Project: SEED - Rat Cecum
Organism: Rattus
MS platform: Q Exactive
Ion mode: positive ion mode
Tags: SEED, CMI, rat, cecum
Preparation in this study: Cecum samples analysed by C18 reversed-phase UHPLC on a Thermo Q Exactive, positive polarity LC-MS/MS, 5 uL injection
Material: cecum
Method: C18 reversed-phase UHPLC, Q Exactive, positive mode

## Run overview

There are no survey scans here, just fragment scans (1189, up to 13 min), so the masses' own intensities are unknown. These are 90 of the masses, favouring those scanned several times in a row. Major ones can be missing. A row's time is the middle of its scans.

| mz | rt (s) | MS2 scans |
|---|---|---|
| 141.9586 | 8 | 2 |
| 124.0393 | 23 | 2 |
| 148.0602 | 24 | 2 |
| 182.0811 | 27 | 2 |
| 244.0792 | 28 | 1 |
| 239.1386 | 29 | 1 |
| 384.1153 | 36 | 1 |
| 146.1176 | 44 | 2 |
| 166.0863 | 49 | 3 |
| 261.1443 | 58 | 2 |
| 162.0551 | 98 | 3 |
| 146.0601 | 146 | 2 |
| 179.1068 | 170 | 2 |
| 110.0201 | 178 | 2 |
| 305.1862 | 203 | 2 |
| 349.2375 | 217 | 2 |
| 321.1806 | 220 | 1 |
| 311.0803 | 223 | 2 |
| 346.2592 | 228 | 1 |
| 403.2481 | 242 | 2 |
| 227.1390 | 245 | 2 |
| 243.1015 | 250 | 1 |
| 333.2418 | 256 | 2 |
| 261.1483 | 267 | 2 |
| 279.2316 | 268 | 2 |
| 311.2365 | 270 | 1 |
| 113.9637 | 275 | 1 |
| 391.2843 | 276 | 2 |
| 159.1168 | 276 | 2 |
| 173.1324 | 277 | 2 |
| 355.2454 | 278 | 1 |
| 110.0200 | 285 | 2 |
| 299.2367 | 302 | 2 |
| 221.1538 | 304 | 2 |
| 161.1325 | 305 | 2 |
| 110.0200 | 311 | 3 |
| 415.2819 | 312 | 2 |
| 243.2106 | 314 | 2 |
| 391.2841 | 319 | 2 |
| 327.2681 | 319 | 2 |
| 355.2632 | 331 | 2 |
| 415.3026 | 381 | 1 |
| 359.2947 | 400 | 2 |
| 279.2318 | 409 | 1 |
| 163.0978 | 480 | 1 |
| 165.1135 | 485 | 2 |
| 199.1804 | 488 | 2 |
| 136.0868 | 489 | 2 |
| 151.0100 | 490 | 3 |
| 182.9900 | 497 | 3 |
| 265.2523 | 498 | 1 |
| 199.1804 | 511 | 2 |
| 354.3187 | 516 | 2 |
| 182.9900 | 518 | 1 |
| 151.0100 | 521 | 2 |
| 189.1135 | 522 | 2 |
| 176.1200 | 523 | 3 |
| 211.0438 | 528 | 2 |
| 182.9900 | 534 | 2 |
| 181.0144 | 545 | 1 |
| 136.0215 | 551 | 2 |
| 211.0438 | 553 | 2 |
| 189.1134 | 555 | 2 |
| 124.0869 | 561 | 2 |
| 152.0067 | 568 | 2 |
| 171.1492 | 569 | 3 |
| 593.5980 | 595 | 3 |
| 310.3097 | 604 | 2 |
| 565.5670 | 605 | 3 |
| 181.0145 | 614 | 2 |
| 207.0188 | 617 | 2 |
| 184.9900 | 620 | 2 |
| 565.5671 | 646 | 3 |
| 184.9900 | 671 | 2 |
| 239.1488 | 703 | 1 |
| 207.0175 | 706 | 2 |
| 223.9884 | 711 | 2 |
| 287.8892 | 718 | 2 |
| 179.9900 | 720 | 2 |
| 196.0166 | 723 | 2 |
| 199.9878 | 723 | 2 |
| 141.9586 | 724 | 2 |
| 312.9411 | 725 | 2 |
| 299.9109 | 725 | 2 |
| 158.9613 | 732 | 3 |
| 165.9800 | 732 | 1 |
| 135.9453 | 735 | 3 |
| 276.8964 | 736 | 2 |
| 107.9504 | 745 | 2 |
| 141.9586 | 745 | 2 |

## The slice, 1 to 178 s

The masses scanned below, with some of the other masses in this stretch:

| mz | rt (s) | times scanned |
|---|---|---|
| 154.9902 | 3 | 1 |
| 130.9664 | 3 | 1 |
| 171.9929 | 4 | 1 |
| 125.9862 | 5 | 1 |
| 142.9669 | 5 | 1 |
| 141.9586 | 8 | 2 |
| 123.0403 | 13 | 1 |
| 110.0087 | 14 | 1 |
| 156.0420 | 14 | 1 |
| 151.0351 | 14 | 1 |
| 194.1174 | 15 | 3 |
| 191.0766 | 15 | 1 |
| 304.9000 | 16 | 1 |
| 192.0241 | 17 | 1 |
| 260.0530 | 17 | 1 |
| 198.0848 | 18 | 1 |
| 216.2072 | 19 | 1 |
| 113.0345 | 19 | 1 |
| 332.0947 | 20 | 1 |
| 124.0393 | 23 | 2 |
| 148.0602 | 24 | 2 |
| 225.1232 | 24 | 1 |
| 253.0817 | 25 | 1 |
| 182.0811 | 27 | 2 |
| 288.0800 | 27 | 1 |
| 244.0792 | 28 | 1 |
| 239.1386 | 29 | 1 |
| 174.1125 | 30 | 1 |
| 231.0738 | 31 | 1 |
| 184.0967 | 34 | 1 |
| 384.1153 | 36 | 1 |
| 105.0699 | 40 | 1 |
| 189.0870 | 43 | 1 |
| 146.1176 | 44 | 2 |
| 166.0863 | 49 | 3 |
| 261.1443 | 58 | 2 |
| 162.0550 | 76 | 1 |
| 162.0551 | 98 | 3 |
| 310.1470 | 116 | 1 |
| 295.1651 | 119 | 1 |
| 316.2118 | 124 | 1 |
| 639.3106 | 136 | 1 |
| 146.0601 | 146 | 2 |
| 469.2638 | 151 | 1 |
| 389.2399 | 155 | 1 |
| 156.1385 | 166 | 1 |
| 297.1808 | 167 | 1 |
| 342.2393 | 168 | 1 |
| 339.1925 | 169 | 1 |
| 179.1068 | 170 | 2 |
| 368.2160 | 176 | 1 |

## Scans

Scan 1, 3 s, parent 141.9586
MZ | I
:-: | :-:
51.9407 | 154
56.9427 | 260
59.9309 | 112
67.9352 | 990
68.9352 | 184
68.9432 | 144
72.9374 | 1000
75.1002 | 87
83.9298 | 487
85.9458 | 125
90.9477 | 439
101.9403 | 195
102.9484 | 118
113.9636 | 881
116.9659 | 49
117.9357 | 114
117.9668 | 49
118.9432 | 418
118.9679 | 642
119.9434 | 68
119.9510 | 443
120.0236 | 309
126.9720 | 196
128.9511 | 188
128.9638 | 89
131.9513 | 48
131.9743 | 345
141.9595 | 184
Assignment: Likely inorganic or metal-containing ion.

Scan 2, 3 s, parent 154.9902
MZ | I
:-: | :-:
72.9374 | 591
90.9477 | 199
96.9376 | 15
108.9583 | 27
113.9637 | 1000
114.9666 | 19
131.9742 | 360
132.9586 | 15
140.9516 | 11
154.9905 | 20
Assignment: Likely inorganic or metal-containing ion.

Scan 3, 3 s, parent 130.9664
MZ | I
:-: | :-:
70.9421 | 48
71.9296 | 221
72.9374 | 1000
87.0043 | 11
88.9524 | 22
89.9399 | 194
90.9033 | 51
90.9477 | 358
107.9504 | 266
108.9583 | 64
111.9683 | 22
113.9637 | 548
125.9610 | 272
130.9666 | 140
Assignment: Likely inorganic or metal-containing ion.

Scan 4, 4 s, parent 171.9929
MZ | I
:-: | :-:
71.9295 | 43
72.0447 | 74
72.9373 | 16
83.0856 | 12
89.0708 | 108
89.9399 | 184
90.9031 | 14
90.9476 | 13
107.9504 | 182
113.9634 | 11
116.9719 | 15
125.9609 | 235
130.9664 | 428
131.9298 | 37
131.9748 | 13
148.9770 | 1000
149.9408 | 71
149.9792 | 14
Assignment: Likely inorganic or metal-containing ion.

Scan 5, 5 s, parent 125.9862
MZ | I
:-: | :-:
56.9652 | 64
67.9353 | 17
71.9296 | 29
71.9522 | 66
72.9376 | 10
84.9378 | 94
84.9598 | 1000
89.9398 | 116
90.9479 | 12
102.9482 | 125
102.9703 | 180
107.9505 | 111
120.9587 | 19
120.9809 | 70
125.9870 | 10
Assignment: Likely inorganic or metal-containing ion.

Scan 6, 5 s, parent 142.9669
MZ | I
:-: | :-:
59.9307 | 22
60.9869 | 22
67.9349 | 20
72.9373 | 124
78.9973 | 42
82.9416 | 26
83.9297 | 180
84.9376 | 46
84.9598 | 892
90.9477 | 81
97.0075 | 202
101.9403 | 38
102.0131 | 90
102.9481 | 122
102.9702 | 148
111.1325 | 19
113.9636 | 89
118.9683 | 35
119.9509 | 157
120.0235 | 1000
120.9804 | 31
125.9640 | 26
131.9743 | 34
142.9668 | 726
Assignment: Likely inorganic or metal-containing ion.

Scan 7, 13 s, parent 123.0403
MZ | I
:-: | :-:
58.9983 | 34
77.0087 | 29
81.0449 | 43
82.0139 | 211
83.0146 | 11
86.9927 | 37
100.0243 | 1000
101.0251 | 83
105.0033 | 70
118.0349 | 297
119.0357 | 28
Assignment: Likely magnesium adduct ion: MgC4H7N2O+.

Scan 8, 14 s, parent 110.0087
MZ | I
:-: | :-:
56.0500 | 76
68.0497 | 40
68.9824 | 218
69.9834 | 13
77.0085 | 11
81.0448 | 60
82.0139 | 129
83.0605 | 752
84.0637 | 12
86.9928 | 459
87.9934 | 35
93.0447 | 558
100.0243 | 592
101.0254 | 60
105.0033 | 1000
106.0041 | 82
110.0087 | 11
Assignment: Likely magnesium adduct ion: MgC3H4NO2+.

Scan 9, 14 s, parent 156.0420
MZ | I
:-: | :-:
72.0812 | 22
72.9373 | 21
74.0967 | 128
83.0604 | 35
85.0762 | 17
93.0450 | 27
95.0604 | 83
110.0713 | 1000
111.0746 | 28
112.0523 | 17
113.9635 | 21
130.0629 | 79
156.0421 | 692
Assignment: Likely inorganic or metal-containing ion. A better scan would help confirm this.

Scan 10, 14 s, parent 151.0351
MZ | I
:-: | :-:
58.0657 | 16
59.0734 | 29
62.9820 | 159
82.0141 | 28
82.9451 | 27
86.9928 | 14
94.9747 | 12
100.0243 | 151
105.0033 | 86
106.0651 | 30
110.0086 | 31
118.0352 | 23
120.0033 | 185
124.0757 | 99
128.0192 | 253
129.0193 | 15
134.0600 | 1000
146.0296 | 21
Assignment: Likely magnesium adduct ion: MgC5H7N2O2+.

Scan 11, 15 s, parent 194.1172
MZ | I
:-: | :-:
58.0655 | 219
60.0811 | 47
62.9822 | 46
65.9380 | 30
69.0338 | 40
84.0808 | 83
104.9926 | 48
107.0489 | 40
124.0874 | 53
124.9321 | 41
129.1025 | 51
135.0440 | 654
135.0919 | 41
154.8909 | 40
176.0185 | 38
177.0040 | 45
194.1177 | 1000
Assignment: Tentatively (4-carboxyphenyl)methyl-trimethylazanium, C[N+](C)(C)Cc1ccc(C(=O)O)cc1 (C11H16NO2, [M]+).
Chance of each structure for C11H16NO2 [M]+: (4-carboxyphenyl)methyl-trimethylazanium, C[N+](C)(C)Cc1ccc(C(=O)O)cc1 0.54; (3-carboxyphenyl)methyl-trimethylazanium, C[N+](C)(C)Cc1cccc(C(=O)O)c1 0.06; something else 0.40
Annotated peaks: 58.0655: C3H8N+; 60.0811: C3H10N+; 69.0338: C4H5O+; 84.0808: C5H10N+; 107.0489: C7H7O+; 135.0440: C8H7O2+; 194.1177: precursor

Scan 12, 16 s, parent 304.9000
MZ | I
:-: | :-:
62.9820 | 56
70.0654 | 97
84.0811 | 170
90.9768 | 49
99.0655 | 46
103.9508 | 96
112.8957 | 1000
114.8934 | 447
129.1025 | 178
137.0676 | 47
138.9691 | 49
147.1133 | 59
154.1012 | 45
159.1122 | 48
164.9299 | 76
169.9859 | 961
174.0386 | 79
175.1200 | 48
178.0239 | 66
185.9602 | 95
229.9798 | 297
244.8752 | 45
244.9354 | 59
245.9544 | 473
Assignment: Likely inorganic or metal-containing ion.

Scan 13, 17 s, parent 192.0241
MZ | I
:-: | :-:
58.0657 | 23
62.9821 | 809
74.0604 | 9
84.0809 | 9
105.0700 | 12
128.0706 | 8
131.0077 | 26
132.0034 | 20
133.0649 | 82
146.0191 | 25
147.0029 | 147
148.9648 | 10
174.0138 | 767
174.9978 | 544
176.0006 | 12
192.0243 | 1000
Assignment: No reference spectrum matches. No formula scored well. Losses from the precursor: NH3 to 174.9978, H2O to 174.0138, CH3NO to 147.0029, C5H7NO3 to 62.9821.

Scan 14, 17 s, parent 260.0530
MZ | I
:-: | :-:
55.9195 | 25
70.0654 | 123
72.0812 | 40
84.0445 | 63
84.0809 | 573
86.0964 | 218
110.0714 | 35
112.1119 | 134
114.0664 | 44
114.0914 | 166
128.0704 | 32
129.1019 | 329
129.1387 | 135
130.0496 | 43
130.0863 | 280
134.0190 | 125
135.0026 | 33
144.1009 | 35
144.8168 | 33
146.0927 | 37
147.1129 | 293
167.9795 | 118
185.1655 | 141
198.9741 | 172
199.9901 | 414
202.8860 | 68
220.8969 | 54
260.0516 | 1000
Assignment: Tentative composition C11H11NNaO5+. Another ion of the same compound would help confirm this. Much of the strong signal is not assigned to this ion.

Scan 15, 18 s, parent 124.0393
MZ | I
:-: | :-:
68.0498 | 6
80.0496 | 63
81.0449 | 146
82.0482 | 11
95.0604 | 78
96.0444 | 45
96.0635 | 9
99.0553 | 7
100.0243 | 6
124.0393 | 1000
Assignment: Likely formula C6H5NO2 ([M+H]+, ion C6H6NO2+).

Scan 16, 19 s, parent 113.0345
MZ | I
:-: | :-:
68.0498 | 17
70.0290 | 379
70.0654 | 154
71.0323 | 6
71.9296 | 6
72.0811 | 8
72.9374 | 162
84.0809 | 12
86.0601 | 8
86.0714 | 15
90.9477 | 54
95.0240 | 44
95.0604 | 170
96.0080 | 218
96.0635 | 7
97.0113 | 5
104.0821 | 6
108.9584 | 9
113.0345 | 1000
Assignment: Likely Uracil, O=c1cc[nH]c(=O)[nH]1 (C4H4N2O2, [M+H]+). Likely class: Diazines.
Chance of each structure for C4H4N2O2 [M+H]+: Uracil, O=c1cc[nH]c(=O)[nH]1 0.79; something else 0.21
Annotated peaks: 70.0290: C3H4NO+; 95.0240: C4H3N2O+; 96.0080: C4H2NO2+; 113.0345: precursor

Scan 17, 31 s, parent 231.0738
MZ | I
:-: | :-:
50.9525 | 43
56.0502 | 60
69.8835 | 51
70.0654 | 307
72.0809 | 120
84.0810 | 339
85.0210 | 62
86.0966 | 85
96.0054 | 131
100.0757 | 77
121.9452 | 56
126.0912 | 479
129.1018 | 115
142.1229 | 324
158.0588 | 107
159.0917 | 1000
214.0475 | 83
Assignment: Kynurenine, Nc1ccccc1C(=O)CC(N)C(=O)O; C10H12N2O3, [M+Na]+. No standard was run. Likely class: Organooxygen compounds. Another ion of the same compound would help confirm this.
Annotated peaks: 56.0502: C3H6N+; 70.0654: C4H8N+; 72.0809: C4H10N+; 84.0810: C5H10N+; 96.0054: C2H3NNaO2+; 100.0757: C5H10NO+; 126.0912: C7H12NO+; 214.0475: C10H9NNaO3+

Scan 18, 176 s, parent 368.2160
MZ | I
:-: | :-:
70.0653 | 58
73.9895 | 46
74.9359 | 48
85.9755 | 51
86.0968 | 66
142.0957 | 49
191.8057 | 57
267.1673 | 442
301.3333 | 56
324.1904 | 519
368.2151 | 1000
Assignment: Likely formula C16H31N3O5 ([M+Na]+, ion C16H31N3NaO5+). Likely class: Polypeptides.
Annotated peaks: 70.0653: C4H8N+; 86.0968: C5H12N+; 142.0957: C4H13N3NaO+; 267.1673: C12H24N2NaO3+; 324.1904: C14H27N3NaO4+; 368.2151: precursor

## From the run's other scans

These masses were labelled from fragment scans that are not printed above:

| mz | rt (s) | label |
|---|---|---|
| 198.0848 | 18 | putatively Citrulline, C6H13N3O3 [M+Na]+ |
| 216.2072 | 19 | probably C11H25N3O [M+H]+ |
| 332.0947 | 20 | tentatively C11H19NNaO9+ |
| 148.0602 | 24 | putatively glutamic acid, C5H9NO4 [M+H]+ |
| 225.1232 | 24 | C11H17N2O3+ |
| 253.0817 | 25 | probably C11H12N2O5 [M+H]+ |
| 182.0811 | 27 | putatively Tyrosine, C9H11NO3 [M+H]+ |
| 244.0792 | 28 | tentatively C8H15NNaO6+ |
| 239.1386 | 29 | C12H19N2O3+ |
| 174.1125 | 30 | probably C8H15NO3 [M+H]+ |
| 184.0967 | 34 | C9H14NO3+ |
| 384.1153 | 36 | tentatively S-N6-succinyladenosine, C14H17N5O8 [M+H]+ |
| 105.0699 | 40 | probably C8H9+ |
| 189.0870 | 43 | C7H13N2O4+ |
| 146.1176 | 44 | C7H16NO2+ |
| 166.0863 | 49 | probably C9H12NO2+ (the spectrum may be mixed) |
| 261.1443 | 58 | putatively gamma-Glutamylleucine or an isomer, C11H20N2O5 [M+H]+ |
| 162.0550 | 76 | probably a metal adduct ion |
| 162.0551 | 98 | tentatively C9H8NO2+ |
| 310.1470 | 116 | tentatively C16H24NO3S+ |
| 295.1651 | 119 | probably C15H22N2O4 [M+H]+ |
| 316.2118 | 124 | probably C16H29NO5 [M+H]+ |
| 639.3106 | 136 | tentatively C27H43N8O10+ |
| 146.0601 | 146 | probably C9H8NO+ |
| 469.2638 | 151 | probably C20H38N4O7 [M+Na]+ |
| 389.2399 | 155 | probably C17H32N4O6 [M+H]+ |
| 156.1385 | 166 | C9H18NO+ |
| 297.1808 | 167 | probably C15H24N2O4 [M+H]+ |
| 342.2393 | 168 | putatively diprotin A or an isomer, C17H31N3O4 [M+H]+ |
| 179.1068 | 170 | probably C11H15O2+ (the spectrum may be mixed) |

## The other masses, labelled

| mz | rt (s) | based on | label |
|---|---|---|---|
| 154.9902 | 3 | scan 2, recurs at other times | probably an inorganic or metal-containing ion (perhaps background, or a peak's tail) |
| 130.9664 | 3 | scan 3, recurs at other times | probably an inorganic or metal-containing ion (perhaps background, or a peak's tail) |
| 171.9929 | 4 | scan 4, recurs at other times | probably an inorganic or metal-containing ion (perhaps background, or a peak's tail) |
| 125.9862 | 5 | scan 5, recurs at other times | probably an inorganic or metal-containing ion (perhaps background, or a peak's tail) |
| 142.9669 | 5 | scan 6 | probably an inorganic or metal-containing ion |
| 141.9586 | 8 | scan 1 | probably an inorganic or metal-containing ion |
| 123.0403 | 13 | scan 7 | probably a magnesium adduct ion |
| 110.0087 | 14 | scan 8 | probably a magnesium adduct ion |
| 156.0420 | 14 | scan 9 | probably an inorganic or metal-containing ion |
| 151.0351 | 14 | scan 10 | probably a magnesium adduct ion |
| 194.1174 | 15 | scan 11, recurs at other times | tentatively (4-carboxyphenyl)methyl-trimethylazanium, C11H16NO2 [M]+, usually a lab contaminant (perhaps background, or a peak's tail) |
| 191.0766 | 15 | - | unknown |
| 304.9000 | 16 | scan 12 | probably an inorganic or metal-containing ion |
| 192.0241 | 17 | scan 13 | unknown |
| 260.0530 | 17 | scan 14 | tentatively C11H11NNaO5+ (the spectrum may be mixed) |
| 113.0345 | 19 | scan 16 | likely Uracil, C4H4N2O2 [M+H]+ |
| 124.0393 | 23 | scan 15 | probably C6H5NO2 [M+H]+ |
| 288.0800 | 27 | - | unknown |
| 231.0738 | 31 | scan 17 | likely Kynurenine, C10H12N2O3 [M+Na]+ |
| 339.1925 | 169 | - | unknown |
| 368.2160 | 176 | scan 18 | probably C16H31N3O5 [M+Na]+ |